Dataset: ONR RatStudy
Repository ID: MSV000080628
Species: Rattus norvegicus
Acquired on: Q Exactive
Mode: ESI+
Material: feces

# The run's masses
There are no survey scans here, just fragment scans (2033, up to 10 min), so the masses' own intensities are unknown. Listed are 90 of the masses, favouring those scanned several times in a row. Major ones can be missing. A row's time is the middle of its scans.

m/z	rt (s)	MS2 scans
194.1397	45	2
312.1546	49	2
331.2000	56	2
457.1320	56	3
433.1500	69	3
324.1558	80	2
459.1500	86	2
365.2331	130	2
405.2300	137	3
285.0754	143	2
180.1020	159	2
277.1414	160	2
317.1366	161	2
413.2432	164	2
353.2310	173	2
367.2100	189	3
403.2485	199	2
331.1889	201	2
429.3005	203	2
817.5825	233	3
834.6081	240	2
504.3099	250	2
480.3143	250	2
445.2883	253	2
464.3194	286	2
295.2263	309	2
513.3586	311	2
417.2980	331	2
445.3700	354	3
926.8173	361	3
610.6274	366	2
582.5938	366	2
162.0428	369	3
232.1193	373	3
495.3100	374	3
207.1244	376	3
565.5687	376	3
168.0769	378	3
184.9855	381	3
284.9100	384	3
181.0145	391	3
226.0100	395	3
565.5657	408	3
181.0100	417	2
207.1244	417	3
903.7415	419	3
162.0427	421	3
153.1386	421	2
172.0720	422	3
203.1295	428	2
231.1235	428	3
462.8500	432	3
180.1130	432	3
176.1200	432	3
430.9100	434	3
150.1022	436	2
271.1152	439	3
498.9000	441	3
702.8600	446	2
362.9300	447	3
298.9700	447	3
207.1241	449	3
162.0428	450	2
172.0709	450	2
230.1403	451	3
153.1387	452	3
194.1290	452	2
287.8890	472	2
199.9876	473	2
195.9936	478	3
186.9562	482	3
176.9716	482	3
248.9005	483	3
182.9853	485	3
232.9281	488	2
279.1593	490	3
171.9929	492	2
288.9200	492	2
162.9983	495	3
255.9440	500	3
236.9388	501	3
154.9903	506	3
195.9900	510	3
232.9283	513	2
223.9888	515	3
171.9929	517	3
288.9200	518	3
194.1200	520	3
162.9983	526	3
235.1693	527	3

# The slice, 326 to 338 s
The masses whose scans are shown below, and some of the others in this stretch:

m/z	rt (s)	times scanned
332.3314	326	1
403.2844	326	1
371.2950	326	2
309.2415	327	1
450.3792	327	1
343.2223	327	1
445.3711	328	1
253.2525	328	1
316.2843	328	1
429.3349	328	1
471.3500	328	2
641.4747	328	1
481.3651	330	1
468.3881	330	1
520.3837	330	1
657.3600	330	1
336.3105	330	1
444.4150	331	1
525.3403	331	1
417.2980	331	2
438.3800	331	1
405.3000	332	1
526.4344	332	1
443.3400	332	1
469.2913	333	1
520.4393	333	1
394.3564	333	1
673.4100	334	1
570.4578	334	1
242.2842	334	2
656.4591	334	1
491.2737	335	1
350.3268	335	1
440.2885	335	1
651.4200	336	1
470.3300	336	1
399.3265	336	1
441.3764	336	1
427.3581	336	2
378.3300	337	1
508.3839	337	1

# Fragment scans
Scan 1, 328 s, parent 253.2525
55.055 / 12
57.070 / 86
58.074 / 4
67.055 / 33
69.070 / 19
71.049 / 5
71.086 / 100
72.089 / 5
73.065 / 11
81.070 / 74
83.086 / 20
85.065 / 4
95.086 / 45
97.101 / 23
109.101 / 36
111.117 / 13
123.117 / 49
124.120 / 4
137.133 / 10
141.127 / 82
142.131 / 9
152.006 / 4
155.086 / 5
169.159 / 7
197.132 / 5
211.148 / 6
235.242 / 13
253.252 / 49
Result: The ion is C17H33O+. Confidence 1.00. Class: Fatty Acyls.
Peak assignments: 55.055: C4H7+; 57.070: C4H9+; 67.055: C5H7+; 69.070: C5H9+; 71.049: C4H7O+; 71.086: C5H11+; 73.065: C4H9O+; 81.070: C6H9+; 83.086: C6H11+; 95.086: C7H11+; 97.101: C7H13+; 109.101: C8H13+; 111.117: C8H15+; 123.117: C9H15+; 137.133: C10H17+; 141.127: C9H17O+; 169.159: C11H21O+ (loss of C6H12); 235.242: C17H31+ (loss of H2O); 253.252: C17H33O+ (precursor)

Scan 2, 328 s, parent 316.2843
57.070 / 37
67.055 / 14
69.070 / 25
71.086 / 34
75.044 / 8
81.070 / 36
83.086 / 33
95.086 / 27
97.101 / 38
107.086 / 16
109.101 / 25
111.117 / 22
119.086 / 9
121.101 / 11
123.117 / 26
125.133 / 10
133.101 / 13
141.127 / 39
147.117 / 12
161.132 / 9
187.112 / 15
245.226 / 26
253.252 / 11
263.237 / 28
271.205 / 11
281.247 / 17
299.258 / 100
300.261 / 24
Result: Level 3: related to the [M+NH4]+ ion of Neodihydroprotolichesterinic acid, CC1C(=O)OC(CCCCCCCCCC(C)(C)C)C1C(=O)O, with -CO (-27.9949 Da). (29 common, 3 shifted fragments) So [M+NH4]+ of C18H34O3. The link is tentative.
Peak assignments: 57.070: C4H9+; 67.055: C5H7+; 69.070: C5H9+; 71.086: C5H11+; 81.070: C6H9+; 83.086: C6H11+; 95.086: C7H11+; 97.101: C7H13+; 107.086: C8H11+; 109.101: C8H13+; 111.117: C8H15+; 119.086: C9H11+; 121.101: C9H13+; 123.117: C9H15+; 133.101: C10H13+; 147.117: C11H15+; 161.132: C12H17+; 245.226: C18H29+; 253.252: C17H33O+ (loss of CH5NO2); 263.237: C18H31O+ (loss of 2 H2O + NH3); 281.247: C18H33O2+ (loss of H2O + NH3); 299.258: C18H35O3+ (loss of NH3)

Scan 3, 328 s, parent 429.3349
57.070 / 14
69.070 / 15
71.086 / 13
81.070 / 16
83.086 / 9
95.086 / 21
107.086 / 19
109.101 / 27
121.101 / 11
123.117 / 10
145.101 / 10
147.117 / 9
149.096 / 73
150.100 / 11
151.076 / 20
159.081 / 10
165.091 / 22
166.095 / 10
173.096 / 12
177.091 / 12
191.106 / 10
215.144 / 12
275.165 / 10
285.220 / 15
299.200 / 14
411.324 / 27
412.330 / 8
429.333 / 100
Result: Losses from the precursor: H2O to 411.324. Tentative formulas, best first: C28H45O3+ 0.80; C23H45N2O5+ 0.12. If C28H45O3+: assigned product ions: 411.324 C28H43O2+, 299.200 C20H27O2+, 285.220 C20H29O+, 275.165 C17H23O3+, 215.144 C15H19O+, 191.106 C12H15O2+, 177.091 C11H13O2+, 173.096 C12H13O+, 165.091 C10H13O2+, 159.081 C11H11O+, 151.076 C9H11O2+, 149.096 C10H13O+, 147.117 C11H15+, 145.101 C11H13+, 123.117 C9H15+, 121.101 C9H13+, 109.101 C8H13+, 107.086 C8H11+, 95.086 C7H11+, 83.086 C6H11+, 81.070 C6H9+, 71.086 C5H11+, 69.070 C5H9+, 57.070 C4H9+. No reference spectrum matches. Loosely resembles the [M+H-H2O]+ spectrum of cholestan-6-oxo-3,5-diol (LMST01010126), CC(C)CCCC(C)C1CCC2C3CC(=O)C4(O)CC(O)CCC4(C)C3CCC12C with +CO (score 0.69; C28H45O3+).

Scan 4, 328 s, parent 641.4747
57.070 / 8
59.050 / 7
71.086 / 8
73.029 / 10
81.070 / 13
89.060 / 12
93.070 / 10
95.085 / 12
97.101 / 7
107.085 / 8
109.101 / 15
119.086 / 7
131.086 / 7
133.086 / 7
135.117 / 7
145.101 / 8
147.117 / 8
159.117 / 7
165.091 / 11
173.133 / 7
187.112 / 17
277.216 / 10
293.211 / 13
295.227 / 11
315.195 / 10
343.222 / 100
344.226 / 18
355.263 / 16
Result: Likely formula C40H64O6 ([M+H]+, ion C40H65O6+). Confidence 0.83.
Peak assignments: 57.070: C4H9+; 59.050: C3H7O+; 71.086: C5H11+; 73.029: C3H5O2+; 81.070: C6H9+; 93.070: C7H9+; 95.085: C7H11+; 97.101: C7H13+; 107.085: C8H11+; 109.101: C8H13+; 119.086: C9H11+; 131.086: C10H11+; 135.117: C10H15+; 145.101: C11H13+; 147.117: C11H15+; 159.117: C12H15+; 165.091: C10H13O2+; 173.133: C13H17+; 187.112: C13H15O+; 277.216: C18H29O2+; 293.211: C18H29O3+; 295.227: C18H31O3+; 315.195: C20H27O3+; 355.263: C24H35O2+
Ranked candidates for C40H64O6 [M+H]+: CCC=CCC=CCC=CCCCCCC(=O)OC1CCC2(C)C(C1)CC(O)C1C2CC(O)C2(C)C(C(C)CCC(=O)O)CCC12 (in silico) (0.11); not listed (0.89)

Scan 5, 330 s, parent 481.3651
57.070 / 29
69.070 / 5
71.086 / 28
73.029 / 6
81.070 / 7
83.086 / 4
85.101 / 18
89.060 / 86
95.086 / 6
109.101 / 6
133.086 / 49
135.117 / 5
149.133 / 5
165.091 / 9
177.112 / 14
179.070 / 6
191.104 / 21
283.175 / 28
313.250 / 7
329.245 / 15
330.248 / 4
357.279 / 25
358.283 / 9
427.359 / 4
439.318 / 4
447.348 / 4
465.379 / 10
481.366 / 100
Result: Ion formula probably C30H50NaO3+. Confidence 0.70.
Peak assignments: 57.070: C4H9+; 69.070: C5H9+; 71.086: C5H11+; 73.029: C3H5O2+; 81.070: C6H9+; 83.086: C6H11+; 85.101: C6H13+; 95.086: C7H11+; 109.101: C8H13+; 135.117: C10H15+; 149.133: C11H17+; 165.091: C10H13O2+; 179.070: C10H11O3+; 191.104: C10H16NaO2+; 313.250: C20H34NaO+; 329.245: C20H34NaO2+; 357.279: C24H37O2+; 427.359: C29H47O2+ (loss of CH3NaO); 439.318: C27H44NaO3+ (loss of C3H6); 481.366: C30H50NaO3+ (precursor)

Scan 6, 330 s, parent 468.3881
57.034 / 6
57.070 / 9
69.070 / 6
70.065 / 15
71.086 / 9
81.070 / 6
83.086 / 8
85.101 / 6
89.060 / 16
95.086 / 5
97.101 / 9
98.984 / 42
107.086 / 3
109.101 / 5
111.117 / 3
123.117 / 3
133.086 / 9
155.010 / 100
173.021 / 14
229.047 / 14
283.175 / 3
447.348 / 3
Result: Ion formula probably C24H54NO7+. A better scan would help confirm this. Some main peaks are unassigned, so the spectrum may be mixed.

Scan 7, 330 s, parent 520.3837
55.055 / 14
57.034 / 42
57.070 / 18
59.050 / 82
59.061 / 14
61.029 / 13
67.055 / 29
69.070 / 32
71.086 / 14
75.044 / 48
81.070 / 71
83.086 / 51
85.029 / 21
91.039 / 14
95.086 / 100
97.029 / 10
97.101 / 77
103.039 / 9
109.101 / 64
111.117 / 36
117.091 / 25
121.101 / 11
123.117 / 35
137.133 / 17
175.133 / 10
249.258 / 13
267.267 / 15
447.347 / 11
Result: Tentative formulas, best first: C27H54NO8+ 0.72. If C27H54NO8+: fragments: 267.267 C18H35O+, 249.258 C18H33+, 175.133 C9H19O3+, 137.133 C10H17+, 123.117 C9H15+, 121.101 C9H13+, 117.091 C6H13O2+, 111.117 C8H15+, 109.101 C8H13+, 103.039 C4H7O3+, 97.101 C7H13+, 97.029 C5H5O2+, 95.086 C7H11+, 91.039 C3H7O3+, 85.029 C4H5O2+, 83.086 C6H11+, 81.070 C6H9+, 75.044 C3H7O2+, 71.086 C5H11+, 69.070 C5H9+, 67.055 C5H7+, 61.029 C2H5O2+, 59.050 C3H7O+, 57.070 C4H9+, 57.034 C3H5O+, 55.055 C4H7+. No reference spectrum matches.

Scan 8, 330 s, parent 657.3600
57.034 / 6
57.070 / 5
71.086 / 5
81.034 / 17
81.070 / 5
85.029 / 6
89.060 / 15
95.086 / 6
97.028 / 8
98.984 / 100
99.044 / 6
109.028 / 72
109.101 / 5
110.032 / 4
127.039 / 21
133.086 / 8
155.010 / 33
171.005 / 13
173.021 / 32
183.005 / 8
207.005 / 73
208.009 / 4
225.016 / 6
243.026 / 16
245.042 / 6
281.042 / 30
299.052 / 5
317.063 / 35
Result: By mass alone: 95.086 C7H11+, 89.060 C4H9O2+, 85.029 C4H5O2+, 81.070 C6H9+, 81.034 C5H5O+, 57.070 C4H9+, 57.034 C3H5O+. Tentative formulas, best first: C35H54NaO10+ 0.16. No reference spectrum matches.

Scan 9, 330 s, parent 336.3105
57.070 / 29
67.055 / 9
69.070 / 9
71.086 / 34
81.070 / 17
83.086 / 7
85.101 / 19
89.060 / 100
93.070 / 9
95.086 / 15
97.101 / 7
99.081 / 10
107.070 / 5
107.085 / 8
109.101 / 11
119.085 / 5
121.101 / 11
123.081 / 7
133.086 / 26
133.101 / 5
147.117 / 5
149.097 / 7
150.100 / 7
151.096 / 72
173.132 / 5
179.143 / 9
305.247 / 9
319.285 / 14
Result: Likely Triethylene Glycol Monododecyl Ether, CCCCCCCCCCCCOCCOCCOCCO or a close isomer (C18H38O4, [M+NH4]+). Confidence 0.75. Class: Organooxygen compounds.
Peak assignments: 57.070: C4H9+; 67.055: C5H7+; 69.070: C5H9+; 71.086: C5H11+; 81.070: C6H9+; 83.086: C6H11+; 85.101: C6H13+; 93.070: C7H9+; 95.086: C7H11+; 97.101: C7H13+; 99.081: C6H11O+; 107.070: C4H11O3+; 107.085: C8H11+; 109.101: C8H13+; 119.085: C9H11+; 121.101: C9H13+; 123.081: C8H11O+; 133.101: C10H13+; 147.117: C11H15+; 151.096: C6H15O4+; 179.143: C12H19O+; 319.285: C18H39O4+ (loss of NH3)

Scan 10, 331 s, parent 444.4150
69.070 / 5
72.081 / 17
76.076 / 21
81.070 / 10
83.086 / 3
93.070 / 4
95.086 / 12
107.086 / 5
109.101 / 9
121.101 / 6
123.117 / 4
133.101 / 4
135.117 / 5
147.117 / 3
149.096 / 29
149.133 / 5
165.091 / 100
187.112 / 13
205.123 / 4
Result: By mass alone: 149.133 C11H17+, 121.101 C9H13+, 109.101 C8H13+, 107.086 C8H11+, 95.086 C7H11+, 81.070 C6H9+, 76.076 C3H10NO+, 72.081 C4H10N+, 69.070 C5H9+. No confident formula. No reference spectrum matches.

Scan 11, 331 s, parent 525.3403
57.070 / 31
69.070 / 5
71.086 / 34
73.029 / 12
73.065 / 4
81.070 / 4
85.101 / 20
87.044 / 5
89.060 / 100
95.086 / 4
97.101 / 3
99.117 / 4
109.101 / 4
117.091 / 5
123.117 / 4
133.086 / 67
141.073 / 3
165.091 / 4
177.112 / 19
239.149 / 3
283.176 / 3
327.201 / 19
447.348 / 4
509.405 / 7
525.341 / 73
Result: By mass alone: 89.060 C4H9O2+, 85.101 C6H13+, 73.029 C3H5O2+, 71.086 C5H11+, 57.070 C4H9+. Commonly read as 89.060 (polyethylene glycol unit), though other structures fit. Tentative formulas, best first: C29H49O8+ 0.23. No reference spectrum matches.

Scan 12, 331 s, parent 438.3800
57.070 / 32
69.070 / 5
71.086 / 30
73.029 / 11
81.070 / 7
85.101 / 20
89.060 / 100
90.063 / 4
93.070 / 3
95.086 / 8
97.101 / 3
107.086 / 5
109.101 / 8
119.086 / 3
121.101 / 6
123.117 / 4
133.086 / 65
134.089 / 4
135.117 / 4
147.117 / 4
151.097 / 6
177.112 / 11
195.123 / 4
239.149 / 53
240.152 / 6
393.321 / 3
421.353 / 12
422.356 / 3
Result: Likely formula C23H48O6 ([M+NH4]+, ion C23H52NO6+). Confidence 0.95. Class: Organooxygen compounds.
Peak assignments: 57.070: C4H9+; 69.070: C5H9+; 71.086: C5H11+; 73.029: C3H5O2+; 81.070: C6H9+; 85.101: C6H13+; 95.086: C7H11+; 107.086: C8H11+; 109.101: C8H13+; 121.101: C9H13+; 123.117: C9H15+; 151.097: C6H15O4+; 195.123: C8H19O5+; 239.149: C10H23O6+; 421.353: C23H49O6+ (loss of NH3)
Ranked candidates for C23H48O6 [M+NH4]+: 2-[2-[2-[2-(2-tridecoxyethoxy)ethoxy]ethoxy]ethoxy]ethanol, CCCCCCCCCCCCCOCCOCCOCCOCCOCCO (0.49); not listed (0.51)

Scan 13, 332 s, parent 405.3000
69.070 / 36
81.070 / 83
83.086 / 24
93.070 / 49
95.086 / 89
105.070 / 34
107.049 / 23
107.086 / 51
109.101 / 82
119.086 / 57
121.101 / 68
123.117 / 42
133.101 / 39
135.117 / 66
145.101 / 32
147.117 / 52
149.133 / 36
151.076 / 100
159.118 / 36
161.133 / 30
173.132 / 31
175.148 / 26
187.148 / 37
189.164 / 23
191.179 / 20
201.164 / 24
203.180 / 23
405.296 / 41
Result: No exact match. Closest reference: Obeticholic acid, CCC1C(O)C2C3CCC(C(C)CCC(=O)O)C3(C)CCC2C2(C)CCC(O)CC12 ([M+H-H2O]+ 403.3207), shifted by +1.9793 (+O -CH2). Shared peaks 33, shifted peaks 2. Ion formula C25H41O4+. The scaffold is a hypothesis.
Peak assignments: 69.070: C5H9+; 81.070: C6H9+; 83.086: C6H11+; 93.070: C7H9+; 95.086: C7H11+; 105.070: C8H9+; 107.049: C7H7O+; 107.086: C8H11+; 109.101: C8H13+; 119.086: C9H11+; 121.101: C9H13+; 123.117: C9H15+; 133.101: C10H13+; 135.117: C10H15+; 145.101: C11H13+; 147.117: C11H15+; 149.133: C11H17+; 151.076: C9H11O2+; 159.118: C12H15+; 161.133: C12H17+; 173.132: C13H17+; 175.148: C13H19+; 187.148: C14H19+; 189.164: C14H21+; 191.179: C14H23+; 201.164: C15H21+; 203.180: C15H23+; 405.296: C25H41O4+ (precursor)

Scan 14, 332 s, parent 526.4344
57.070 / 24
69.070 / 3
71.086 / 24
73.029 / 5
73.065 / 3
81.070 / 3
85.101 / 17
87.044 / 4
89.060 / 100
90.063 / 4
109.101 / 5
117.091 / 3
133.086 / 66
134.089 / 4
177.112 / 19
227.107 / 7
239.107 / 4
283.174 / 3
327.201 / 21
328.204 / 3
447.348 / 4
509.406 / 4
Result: [M+NH4]+ of C27H56O8; a weak lead is CCCCCCCCCCCCCOCCOCCOCCOCCOCCOCCOCCO or something close to it. Confidence 0.68. Class: Organooxygen compounds.
Peak assignments: 57.070: C4H9+; 71.086: C5H11+; 73.029: C3H5O2+; 85.101: C6H13+; 109.101: C8H13+; 327.201: C14H31O8+

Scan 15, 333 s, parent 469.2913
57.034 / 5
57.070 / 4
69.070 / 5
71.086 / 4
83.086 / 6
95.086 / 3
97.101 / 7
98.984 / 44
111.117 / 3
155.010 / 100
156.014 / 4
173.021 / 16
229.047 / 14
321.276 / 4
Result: [M+H]+ of LPG O-16:1, C22H45O8P. Confidence 0.93.
Peak assignments: 57.034: C3H5O+; 57.070: C4H9+; 69.070: C5H9+; 71.086: C5H11+; 83.086: C6H11+; 97.101: C7H13+; 98.984: H4O4P+; 155.010: C3H8O5P+; 173.021: C3H10O6P+; 229.047: C6H14O7P+

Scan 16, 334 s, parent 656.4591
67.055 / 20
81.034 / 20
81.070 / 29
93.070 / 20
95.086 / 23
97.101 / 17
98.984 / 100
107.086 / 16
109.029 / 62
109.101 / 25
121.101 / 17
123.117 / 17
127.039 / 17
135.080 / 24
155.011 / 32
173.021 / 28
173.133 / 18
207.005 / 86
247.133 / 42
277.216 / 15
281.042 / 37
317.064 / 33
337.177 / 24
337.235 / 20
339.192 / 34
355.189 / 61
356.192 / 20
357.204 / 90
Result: By mass alone: 173.133 C13H17+, 123.117 C9H15+, 121.101 C9H13+, 109.101 C8H13+, 107.086 C8H11+, 97.101 C7H13+, 95.086 C7H11+, 93.070 C7H9+, 81.070 C6H9+, 81.034 C5H5O+, 67.055 C5H7+. No confident formula. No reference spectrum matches.

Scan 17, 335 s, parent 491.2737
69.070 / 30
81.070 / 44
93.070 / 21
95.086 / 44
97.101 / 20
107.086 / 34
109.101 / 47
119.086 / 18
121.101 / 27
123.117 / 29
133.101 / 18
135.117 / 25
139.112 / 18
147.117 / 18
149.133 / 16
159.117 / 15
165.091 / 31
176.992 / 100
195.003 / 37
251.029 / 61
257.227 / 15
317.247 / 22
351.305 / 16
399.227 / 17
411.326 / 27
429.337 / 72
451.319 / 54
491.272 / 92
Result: Elutes with scan 15, and together they fit one molecule, C22H45O8P, as [M+H]+ there and [M+Na]+ here. Probably LPG O-16:1, C22H45O8P, as [M+Na]+. This ion alone may not settle the call. Confidence 0.82.
Peak assignments: 69.070: C5H9+; 81.070: C6H9+; 93.070: C7H9+; 95.086: C7H11+; 97.101: C7H13+; 107.086: C8H11+; 109.101: C8H13+; 119.086: C9H11+; 121.101: C9H13+; 123.117: C9H15+; 133.101: C10H13+; 135.117: C10H15+; 139.112: C9H15O+; 147.117: C11H15+; 149.133: C11H17+; 159.117: C12H15+; 165.091: C10H13O2+; 176.992: C3H7NaO5P+; 195.003: C3H9NaO6P+; 251.029: C6H13NaO7P+; 257.227: C19H29+; 317.247: C21H33O2+; 399.227: C19H37NaO5P+ (loss of C3H8O3); 491.272: C22H45NaO8P+ (precursor)

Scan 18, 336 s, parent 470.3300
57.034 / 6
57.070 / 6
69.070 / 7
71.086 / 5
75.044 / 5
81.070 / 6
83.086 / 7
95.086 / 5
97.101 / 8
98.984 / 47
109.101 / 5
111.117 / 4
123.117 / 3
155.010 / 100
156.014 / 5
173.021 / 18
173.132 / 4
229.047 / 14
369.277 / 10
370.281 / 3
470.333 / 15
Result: By mass alone: 109.101 C8H13+, 97.101 C7H13+, 95.086 C7H11+, 83.086 C6H11+, 81.070 C6H9+, 71.086 C5H11+, 69.070 C5H9+, 57.070 C4H9+, 57.034 C3H5O+. No confident formula. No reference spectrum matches.

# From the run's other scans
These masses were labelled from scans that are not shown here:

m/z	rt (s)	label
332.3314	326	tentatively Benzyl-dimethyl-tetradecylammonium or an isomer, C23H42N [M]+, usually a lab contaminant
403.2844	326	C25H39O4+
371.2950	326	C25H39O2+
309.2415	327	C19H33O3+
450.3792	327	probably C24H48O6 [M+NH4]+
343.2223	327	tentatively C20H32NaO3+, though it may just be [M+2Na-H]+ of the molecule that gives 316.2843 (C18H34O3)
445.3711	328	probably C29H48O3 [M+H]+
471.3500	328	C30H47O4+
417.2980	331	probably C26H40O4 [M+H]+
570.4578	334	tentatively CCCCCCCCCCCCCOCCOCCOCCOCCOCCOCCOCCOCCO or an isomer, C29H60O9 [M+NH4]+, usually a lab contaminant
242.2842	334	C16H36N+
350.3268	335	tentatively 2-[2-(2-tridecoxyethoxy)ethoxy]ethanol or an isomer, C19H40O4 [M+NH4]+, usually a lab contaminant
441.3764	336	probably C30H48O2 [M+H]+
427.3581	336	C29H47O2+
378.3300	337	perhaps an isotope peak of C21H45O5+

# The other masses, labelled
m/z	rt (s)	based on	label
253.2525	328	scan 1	C17H33O+
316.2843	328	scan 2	probably C18H34O3 [M+NH4]+
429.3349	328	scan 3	unknown
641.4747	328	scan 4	probably C40H64O6 [M+H]+
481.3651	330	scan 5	tentatively C30H50NaO3+
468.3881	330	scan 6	tentatively C24H54NO7+ (the spectrum may be mixed)
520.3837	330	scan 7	unknown
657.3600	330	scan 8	unknown
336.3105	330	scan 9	likely Triethylene Glycol Monododecyl Ether or an isomer, C18H38O4 [M+NH4]+, usually a lab contaminant
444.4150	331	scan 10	unknown
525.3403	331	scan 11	unknown
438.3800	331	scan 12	probably C23H48O6 [M+NH4]+
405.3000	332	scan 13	C25H41O4+
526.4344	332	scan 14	tentatively CCCCCCCCCCCCCOCCOCCOCCOCCOCCOCCOCCO or an isomer, C27H56O8 [M+NH4]+, usually a lab contaminant
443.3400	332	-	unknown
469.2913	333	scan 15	LPG O-16:1, C22H45O8P [M+H]+
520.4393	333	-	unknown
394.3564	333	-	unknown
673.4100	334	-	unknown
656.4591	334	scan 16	unknown
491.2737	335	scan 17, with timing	probably [M+Na]+ of the molecule that gives 469.2913 (LPG O-16:1)
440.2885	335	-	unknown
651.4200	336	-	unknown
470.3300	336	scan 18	unknown
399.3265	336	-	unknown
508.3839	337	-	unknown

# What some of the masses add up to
- At 333 s, 2 masses probably come from one molecule, LPG O-16:1 (C22H45O8P): 469.2913 [M+H]+ and 491.2737 [M+Na]+.